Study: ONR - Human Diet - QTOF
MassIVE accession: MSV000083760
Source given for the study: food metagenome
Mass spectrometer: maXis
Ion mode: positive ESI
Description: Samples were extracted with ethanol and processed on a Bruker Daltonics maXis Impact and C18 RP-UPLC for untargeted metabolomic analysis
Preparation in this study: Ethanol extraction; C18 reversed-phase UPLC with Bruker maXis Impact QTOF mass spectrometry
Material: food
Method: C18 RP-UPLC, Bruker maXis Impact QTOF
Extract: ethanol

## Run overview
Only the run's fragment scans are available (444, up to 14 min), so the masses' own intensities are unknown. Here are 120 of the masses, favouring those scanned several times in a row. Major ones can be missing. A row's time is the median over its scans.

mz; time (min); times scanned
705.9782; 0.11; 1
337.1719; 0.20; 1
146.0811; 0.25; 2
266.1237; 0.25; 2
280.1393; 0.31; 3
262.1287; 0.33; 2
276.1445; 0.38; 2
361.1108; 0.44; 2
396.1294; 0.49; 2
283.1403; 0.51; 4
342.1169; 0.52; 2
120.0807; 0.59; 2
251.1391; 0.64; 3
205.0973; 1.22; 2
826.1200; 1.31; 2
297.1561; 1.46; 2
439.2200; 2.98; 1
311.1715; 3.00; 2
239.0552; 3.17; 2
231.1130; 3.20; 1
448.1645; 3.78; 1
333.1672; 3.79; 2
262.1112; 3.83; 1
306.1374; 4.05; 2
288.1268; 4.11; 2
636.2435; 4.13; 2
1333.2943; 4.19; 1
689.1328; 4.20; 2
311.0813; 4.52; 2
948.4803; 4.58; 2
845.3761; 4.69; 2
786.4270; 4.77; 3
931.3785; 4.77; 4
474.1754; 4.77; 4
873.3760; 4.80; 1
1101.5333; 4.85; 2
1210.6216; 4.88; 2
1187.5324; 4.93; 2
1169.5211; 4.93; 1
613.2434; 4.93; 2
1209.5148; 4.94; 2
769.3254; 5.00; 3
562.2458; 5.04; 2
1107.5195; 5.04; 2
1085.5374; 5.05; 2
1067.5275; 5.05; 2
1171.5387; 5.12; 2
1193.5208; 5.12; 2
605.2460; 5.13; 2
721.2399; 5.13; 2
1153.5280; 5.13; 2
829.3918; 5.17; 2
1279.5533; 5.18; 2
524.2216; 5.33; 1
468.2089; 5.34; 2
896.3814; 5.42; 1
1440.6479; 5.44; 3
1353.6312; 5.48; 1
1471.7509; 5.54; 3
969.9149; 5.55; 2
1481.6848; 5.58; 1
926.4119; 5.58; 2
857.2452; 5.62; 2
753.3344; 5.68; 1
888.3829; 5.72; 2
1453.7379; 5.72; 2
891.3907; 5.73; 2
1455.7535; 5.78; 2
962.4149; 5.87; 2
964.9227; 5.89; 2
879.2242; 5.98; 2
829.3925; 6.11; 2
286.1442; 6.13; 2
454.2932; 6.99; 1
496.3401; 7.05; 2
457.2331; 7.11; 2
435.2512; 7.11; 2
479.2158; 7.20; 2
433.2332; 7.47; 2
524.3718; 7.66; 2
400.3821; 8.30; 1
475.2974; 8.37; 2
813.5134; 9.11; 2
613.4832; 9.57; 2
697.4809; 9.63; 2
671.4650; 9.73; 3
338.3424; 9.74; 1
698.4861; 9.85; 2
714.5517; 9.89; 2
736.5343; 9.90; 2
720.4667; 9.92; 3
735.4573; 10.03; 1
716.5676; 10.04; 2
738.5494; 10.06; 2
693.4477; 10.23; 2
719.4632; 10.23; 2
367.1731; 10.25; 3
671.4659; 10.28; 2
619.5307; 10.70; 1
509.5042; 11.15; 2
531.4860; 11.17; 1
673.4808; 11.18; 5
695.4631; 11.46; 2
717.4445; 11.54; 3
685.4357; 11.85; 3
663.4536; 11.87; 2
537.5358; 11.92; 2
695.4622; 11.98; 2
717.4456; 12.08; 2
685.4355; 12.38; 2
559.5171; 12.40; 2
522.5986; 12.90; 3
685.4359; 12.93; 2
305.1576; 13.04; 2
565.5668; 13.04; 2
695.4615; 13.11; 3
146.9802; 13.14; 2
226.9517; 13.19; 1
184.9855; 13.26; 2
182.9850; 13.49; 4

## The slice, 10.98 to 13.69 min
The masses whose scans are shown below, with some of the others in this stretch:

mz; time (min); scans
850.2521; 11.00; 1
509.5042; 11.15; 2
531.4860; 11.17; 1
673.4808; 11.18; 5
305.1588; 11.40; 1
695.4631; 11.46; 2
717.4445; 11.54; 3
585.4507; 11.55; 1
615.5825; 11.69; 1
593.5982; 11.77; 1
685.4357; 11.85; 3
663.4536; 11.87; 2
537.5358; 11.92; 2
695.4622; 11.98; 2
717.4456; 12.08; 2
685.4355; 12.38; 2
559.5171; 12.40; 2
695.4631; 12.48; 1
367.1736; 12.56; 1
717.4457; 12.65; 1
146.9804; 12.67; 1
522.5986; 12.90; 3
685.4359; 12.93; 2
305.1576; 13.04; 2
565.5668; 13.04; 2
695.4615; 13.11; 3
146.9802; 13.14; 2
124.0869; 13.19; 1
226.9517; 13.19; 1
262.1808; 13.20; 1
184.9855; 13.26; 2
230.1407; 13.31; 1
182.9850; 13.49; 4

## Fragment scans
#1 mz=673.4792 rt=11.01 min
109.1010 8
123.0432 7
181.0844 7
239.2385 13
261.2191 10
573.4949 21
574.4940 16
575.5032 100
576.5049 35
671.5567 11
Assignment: Tentatively the lipid PA 34:2 (C37H69O8P, [M+H]+). Another ion of the same compound would help confirm this.
Annotated peaks: 575.5032 = C37H67O4+ (H3PO4 lost) | 574.4940 = C37H66O4+• | 123.0432 = C7H7O2+ | 109.1010 = C8H13+

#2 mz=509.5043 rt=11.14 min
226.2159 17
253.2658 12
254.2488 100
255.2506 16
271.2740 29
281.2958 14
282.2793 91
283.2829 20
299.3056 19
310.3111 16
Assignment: [M+H]+ of C32H64N2O2; a weak lead is N-[2-(tetradecanoylamino)ethyl]hexadecanamide, CCCCCCCCCCCCCCCC(=O)NCCNC(=O)CCCCCCCCCCCCC or something close to it. Likely class: Fatty Acyls.
Annotated peaks: 310.3111 = C20H40NO+ (C12H25NO lost) | 299.3056 = C18H39N2O+ | 282.2793 = C18H36NO+ | 281.2958 = C18H37N2+ | 271.2740 = C16H35N2O+ | 254.2488 = C16H32NO+ | 226.2159 = C14H28NO+

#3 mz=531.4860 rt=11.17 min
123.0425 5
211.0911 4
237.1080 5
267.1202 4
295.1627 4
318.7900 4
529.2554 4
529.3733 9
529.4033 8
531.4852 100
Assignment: Elutes with scan 2, and together they fit one molecule, C32H64N2O2, as [M+H]+ there and [M+Na]+ here. That would make the ion C32H64N2NaO2+.

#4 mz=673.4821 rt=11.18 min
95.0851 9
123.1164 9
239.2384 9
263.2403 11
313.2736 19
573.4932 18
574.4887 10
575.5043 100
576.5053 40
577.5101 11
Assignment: Tentatively the lipid PA 34:2 (C37H69O8P, [M+H]+). Another ion of the same compound would help confirm this.
Annotated peaks: 575.5043 = C37H67O4+ (H3PO4 lost) | 313.2736 = C19H37O3+ | 123.1164 = C9H15+ | 95.0851 = C7H11+

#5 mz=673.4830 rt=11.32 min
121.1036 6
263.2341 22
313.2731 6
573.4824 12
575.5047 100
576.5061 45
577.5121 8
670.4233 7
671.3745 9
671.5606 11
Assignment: Ion formula probably C37H70O8P+. The call may need more than this one scan.
Annotated peaks: 575.5047 = C37H67O4+ (H3PO4 lost) | 313.2731 = C19H37O3+

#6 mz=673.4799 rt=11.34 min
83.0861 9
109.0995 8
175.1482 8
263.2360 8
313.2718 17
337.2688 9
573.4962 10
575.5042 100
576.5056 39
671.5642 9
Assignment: Tentatively the lipid PA 34:2 (C37H69O8P, [M+H]+). Another ion of the same compound would help confirm this.
Annotated peaks: 575.5042 = C37H67O4+ (H3PO4 lost) | 263.2360 = C18H31O+ | 175.1482 = C13H19+ | 83.0861 = C6H11+

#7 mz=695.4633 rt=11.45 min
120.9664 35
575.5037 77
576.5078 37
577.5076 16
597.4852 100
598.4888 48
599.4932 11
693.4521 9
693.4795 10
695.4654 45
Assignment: Ion C37H69NaO8P+, likely [M+Na]+ of C37H69O8P; structure open.

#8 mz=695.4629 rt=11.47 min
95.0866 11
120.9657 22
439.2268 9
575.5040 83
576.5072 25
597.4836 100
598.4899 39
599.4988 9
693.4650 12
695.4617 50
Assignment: Composition C37H69NaO8P+; not identified further. This scan alone may not settle the call.

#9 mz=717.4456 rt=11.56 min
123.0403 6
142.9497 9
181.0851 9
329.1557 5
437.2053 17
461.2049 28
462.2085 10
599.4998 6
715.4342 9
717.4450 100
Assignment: Elutes with scan 7, and the two masses fit one molecule, C37H69O8P, as [M+Na]+ there and [M+2Na-H]+ here. Going by this scan only: Ion formula probably C39H67NaO8P+. This scan alone may not settle the call.

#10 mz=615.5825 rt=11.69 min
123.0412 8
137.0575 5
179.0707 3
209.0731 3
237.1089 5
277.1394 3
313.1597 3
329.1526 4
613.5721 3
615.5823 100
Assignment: Ion formula probably C38H76N2NaO2+. Another ion of the same compound would help confirm this.

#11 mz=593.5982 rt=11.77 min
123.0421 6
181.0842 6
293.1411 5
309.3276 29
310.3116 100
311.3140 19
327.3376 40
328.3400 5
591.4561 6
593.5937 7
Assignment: Ion formula probably C38H77N2O2+. The call may need more than this one scan.
Annotated peaks: 593.5937 = C38H77N2O2+ (precursor) | 327.3376 = C20H43N2O+ | 310.3116 = C20H40NO+ | 309.3276 = C20H41N2+
Chance of each structure for C38H76N2O2 [M+H]+: 0.41 CCCCCCCCCCCCCCCCCC(=O)NCCNC(=O)CCCCCCCCCCCCCCCCC | 0.59 not listed

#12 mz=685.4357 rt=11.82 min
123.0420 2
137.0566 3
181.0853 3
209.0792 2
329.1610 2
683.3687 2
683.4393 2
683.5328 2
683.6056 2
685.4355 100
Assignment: Ion formula probably C42H63NaO4P+. Another ion of the same compound would help confirm this.

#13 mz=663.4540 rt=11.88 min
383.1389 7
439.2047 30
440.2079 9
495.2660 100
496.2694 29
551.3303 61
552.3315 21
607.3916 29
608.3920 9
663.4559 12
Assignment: Putatively Tris(2,4-di-tert-butylphenyl)phosphate (C42H63O4P, [M+H]+): CC(C)(C)c1ccc(OP(=O)(Oc2ccc(C(C)(C)C)cc2C(C)(C)C)Oc2ccc(C(C)(C)C)cc2C(C)(C)C)c(C(C)(C)C)c1. Class: Organic acids and derivatives / Organic phosphoric acids and derivatives.
Annotated peaks: 663.4559 = C42H64O4P+ (precursor) | 607.3916 = C38H56O4P+ (C4H8 lost) | 551.3303 = C34H48O4P+ (C8H16 lost) | 495.2660 = C30H40O4P+ (C12H24 lost) | 439.2047 = C26H32O4P+

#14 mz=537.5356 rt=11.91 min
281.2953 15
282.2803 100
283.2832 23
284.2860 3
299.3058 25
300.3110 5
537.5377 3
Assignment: Composition C34H69N2O2+; not identified further.

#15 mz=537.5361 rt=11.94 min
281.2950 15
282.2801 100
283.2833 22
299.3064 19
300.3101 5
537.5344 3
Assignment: [M+H]+ of C34H68N2O2; a weak lead is N-[2-(hexadecanoylamino)ethyl]hexadecanamide, CCCCCCCCCCCCCCCC(=O)NCCNC(=O)CCCCCCCCCCCCCCC or something close to it. Likely class: Fatty Acyls.
Annotated peaks: 537.5344 = C34H69N2O2+ (precursor) | 299.3064 = C18H39N2O+ | 282.2801 = C18H36NO+ | 281.2950 = C18H37N2+

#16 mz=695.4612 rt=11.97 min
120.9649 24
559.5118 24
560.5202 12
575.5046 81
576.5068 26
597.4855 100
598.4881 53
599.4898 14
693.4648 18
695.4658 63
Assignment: Composition C37H69NaO8P+; not identified further. This scan alone may not settle the call.

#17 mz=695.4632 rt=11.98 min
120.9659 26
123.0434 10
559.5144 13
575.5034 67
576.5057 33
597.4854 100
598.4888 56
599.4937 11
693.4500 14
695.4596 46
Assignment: Ion C37H69NaO8P+, likely [M+Na]+ of C37H69O8P; structure open.

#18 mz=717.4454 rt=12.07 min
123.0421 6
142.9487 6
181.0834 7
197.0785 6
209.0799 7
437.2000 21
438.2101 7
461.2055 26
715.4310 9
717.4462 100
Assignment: Ion formula probably C39H67NaO8P+. This scan alone may not settle the call.

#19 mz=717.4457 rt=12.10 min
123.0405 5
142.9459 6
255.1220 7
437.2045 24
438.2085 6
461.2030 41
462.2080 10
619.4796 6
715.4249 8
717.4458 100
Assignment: Ion formula probably C39H67NaO8P+. This scan alone may not settle the call.

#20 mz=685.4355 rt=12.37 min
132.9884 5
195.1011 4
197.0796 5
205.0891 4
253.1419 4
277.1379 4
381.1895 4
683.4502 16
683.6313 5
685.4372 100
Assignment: Likely siloxane background ion. This scan alone may not settle the call.

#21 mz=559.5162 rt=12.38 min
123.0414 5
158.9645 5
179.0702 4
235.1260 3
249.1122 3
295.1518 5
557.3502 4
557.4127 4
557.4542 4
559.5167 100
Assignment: Ion formula probably C34H68N2NaO2+. Another ion of the same compound would help confirm this.

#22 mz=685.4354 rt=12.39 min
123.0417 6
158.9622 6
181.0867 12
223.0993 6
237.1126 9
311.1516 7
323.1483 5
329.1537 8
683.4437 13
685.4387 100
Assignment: Likely siloxane background ion. This scan alone may not settle the call.

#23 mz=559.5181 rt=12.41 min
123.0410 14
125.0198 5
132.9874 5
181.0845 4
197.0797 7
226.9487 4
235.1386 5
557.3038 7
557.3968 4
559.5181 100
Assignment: Ion formula probably C36H67N2O2+. This scan alone may not settle the call.

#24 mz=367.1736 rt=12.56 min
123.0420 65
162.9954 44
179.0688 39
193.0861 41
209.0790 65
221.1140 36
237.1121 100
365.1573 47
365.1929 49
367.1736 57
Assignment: Ion formula probably C17H28NaO7+. The call may need more than this one scan.
Annotated peaks: 367.1736 = C17H28NaO7+ (precursor) | 237.1121 = C13H17O4+ | 221.1140 = C11H18NaO3+ (C6H10O4 lost) | 209.0790 = C9H14NaO4+ (C8H14O3 lost) | 193.0861 = C11H13O3+ | 123.0420 = C5H8NaO2+

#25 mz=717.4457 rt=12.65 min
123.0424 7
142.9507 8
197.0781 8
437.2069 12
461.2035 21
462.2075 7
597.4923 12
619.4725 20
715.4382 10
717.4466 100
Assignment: Ion formula probably C39H67NaO8P+. This scan alone may not settle the call.

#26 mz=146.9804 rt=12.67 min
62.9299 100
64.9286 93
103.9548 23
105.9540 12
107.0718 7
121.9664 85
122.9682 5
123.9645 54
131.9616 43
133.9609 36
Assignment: Likely inorganic or metal-containing ion.

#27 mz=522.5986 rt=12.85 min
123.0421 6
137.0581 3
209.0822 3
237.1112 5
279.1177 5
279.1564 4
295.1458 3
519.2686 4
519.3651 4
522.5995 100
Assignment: Ion formula probably C36H76N+. This scan alone may not settle the call.

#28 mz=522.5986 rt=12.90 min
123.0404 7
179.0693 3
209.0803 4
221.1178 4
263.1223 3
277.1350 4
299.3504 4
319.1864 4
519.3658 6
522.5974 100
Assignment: Ion formula probably C36H76N+. This scan alone may not settle the call.

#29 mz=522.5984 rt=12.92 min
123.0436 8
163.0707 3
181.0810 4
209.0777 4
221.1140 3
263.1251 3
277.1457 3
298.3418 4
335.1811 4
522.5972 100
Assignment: Ion formula probably C36H76N+. This scan alone may not settle the call.

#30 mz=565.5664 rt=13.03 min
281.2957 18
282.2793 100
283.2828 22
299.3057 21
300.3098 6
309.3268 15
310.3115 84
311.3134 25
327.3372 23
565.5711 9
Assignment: [M+H]+ of C36H72N2O2; a weak lead is N-[2-(hexadecanoylamino)ethyl]octadecanamide, CCCCCCCCCCCCCCCCCC(=O)NCCNC(=O)CCCCCCCCCCCCCCC or something close to it. Likely class: Fatty Acyls.
Annotated peaks: 565.5711 = C36H73N2O2+ (precursor) | 327.3372 = C20H43N2O+ | 310.3115 = C20H40NO+ | 309.3268 = C20H41N2+ | 299.3057 = C18H39N2O+ | 282.2793 = C18H36NO+ | 281.2957 = C18H37N2+
Chance of each structure for C36H72N2O2 [M+H]+: 0.43 N-[2-(hexadecanoylamino)ethyl]octadecanamide, CCCCCCCCCCCCCCCCCC(=O)NCCNC(=O)CCCCCCCCCCCCCCC | 0.57 not listed

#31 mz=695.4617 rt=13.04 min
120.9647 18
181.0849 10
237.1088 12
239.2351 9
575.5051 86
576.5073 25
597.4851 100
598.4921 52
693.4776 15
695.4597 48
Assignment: Ion C37H69NaO8P+, likely [M+Na]+ of C37H69O8P; structure open. Likely class: Glycerophospholipids. This scan alone may not settle the call.
Annotated peaks: 695.4597 = C37H69NaO8P+ (precursor) | 598.4921 = C37H67NaO4+• | 597.4851 = C37H66NaO4+ (H3PO4 lost) | 237.1088 = C11H18NaO4+ | 181.0849 = C10H13O3+

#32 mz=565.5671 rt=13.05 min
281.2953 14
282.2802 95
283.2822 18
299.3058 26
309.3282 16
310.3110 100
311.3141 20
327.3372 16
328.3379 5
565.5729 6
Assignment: [M+H]+ of C36H72N2O2; a weak lead is N-[2-(hexadecanoylamino)ethyl]octadecanamide, CCCCCCCCCCCCCCCCCC(=O)NCCNC(=O)CCCCCCCCCCCCCCC or something close to it. Likely class: Fatty Acyls.
Annotated peaks: 565.5729 = C36H73N2O2+ (precursor) | 327.3372 = C20H43N2O+ | 310.3110 = C20H40NO+ | 299.3058 = C18H39N2O+ | 282.2802 = C18H36NO+ | 281.2953 = C18H37N2+
Chance of each structure for C36H72N2O2 [M+H]+: 0.43 N-[2-(hexadecanoylamino)ethyl]octadecanamide, CCCCCCCCCCCCCCCCCC(=O)NCCNC(=O)CCCCCCCCCCCCCCC | 0.57 not listed

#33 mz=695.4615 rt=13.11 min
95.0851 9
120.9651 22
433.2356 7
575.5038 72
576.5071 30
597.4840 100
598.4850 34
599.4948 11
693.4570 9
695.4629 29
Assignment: Ion C37H69NaO8P+, likely [M+Na]+ of C37H69O8P; structure open.

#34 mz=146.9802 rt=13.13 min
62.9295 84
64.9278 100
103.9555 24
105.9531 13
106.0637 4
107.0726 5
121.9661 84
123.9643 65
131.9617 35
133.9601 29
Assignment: Likely inorganic or metal-containing ion.

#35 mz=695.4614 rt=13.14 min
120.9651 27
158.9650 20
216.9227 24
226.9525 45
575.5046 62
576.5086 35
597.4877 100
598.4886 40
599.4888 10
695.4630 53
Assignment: Ion formula probably C37H69NaO8P+. This scan alone may not settle the call.

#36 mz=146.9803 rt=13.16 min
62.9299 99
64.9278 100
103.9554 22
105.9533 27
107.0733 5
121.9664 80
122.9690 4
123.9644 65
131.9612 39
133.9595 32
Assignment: Likely inorganic or metal-containing ion.

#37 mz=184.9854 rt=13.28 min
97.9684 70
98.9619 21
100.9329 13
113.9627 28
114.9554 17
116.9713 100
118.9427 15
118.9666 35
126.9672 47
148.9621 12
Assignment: Likely inorganic or metal-containing ion.

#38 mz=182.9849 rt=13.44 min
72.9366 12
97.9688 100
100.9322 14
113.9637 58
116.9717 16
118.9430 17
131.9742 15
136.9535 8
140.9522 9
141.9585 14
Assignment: Likely inorganic or metal-containing ion.

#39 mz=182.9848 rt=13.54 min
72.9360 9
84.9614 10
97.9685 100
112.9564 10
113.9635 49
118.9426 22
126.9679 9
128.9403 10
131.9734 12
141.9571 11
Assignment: Likely inorganic or metal-containing ion.

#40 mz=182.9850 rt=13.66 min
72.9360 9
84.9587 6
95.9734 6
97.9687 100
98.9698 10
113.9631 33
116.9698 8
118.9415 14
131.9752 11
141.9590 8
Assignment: Likely inorganic or metal-containing ion.

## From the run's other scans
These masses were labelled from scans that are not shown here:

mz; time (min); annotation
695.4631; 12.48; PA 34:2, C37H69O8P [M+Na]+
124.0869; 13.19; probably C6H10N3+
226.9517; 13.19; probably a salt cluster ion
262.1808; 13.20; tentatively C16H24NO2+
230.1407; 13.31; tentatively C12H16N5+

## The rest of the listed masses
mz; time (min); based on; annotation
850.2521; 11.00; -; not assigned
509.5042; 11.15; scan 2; tentatively N-[2-(tetradecanoylamino)ethyl]hexadecanamide or an isomer, C32H64N2O2 [M+H]+, usually a lab contaminant
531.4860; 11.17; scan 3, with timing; probably [M+Na]+ of the molecule that gives 509.5042 (C32H64N2O2), usually a lab contaminant
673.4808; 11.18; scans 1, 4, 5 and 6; tentatively PA 34:2, C37H69O8P [M+H]+
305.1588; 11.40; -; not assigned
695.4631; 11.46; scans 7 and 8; probably C37H69O8P [M+Na]+
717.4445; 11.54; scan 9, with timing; tentatively C39H67NaO8P+, though it may just be [M+2Na-H]+ of the molecule that gives 695.4631 (C37H69O8P)
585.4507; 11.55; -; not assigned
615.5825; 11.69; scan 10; tentatively C38H76N2NaO2+
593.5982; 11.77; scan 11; tentatively C38H77N2O2+
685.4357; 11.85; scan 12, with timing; probably [M+Na]+ of the molecule that gives 663.4536 (putatively Tris(2,4-di-tert-butylphenyl)phosphate), usually a lab contaminant
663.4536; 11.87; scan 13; putatively Tris(2,4-di-tert-butylphenyl)phosphate, C42H63O4P [M+H]+, usually a lab contaminant
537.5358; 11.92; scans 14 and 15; tentatively N-[2-(hexadecanoylamino)ethyl]hexadecanamide or an isomer, C34H68N2O2 [M+H]+, usually a lab contaminant
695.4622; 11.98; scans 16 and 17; probably C37H69O8P [M+Na]+
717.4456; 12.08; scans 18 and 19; tentatively C39H67NaO8P+
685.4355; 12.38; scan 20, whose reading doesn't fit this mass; not assigned
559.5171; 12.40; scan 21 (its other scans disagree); tentatively C34H68N2NaO2+
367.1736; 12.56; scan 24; tentatively C17H28NaO7+
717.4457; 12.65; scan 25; tentatively C39H67NaO8P+
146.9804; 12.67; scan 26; probably an inorganic or metal-containing ion
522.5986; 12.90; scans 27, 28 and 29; tentatively C36H76N+
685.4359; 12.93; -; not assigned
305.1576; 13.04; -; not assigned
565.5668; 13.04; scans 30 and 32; tentatively N-[2-(hexadecanoylamino)ethyl]octadecanamide or an isomer, C36H72N2O2 [M+H]+, usually a lab contaminant
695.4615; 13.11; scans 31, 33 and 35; probably C37H69O8P [M+Na]+
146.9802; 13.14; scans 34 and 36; probably an inorganic or metal-containing ion
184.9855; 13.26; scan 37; probably an inorganic or metal-containing ion
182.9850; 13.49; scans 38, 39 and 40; probably an inorganic or metal-containing ion

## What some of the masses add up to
- At 11.15 min, 2 masses probably come from one molecule, tentatively N-[2-(tetradecanoylamino)ethyl]hexadecanamide or an isomer (C32H64N2O2), usually a lab contaminant: 509.5042 [M+H]+ and 531.4860 [M+Na]+.
- At 11.87 min, 2 masses probably come from one molecule, putatively Tris(2,4-di-tert-butylphenyl)phosphate (C42H63O4P), usually a lab contaminant: 663.4536 [M+H]+ and 685.4357 [M+Na]+.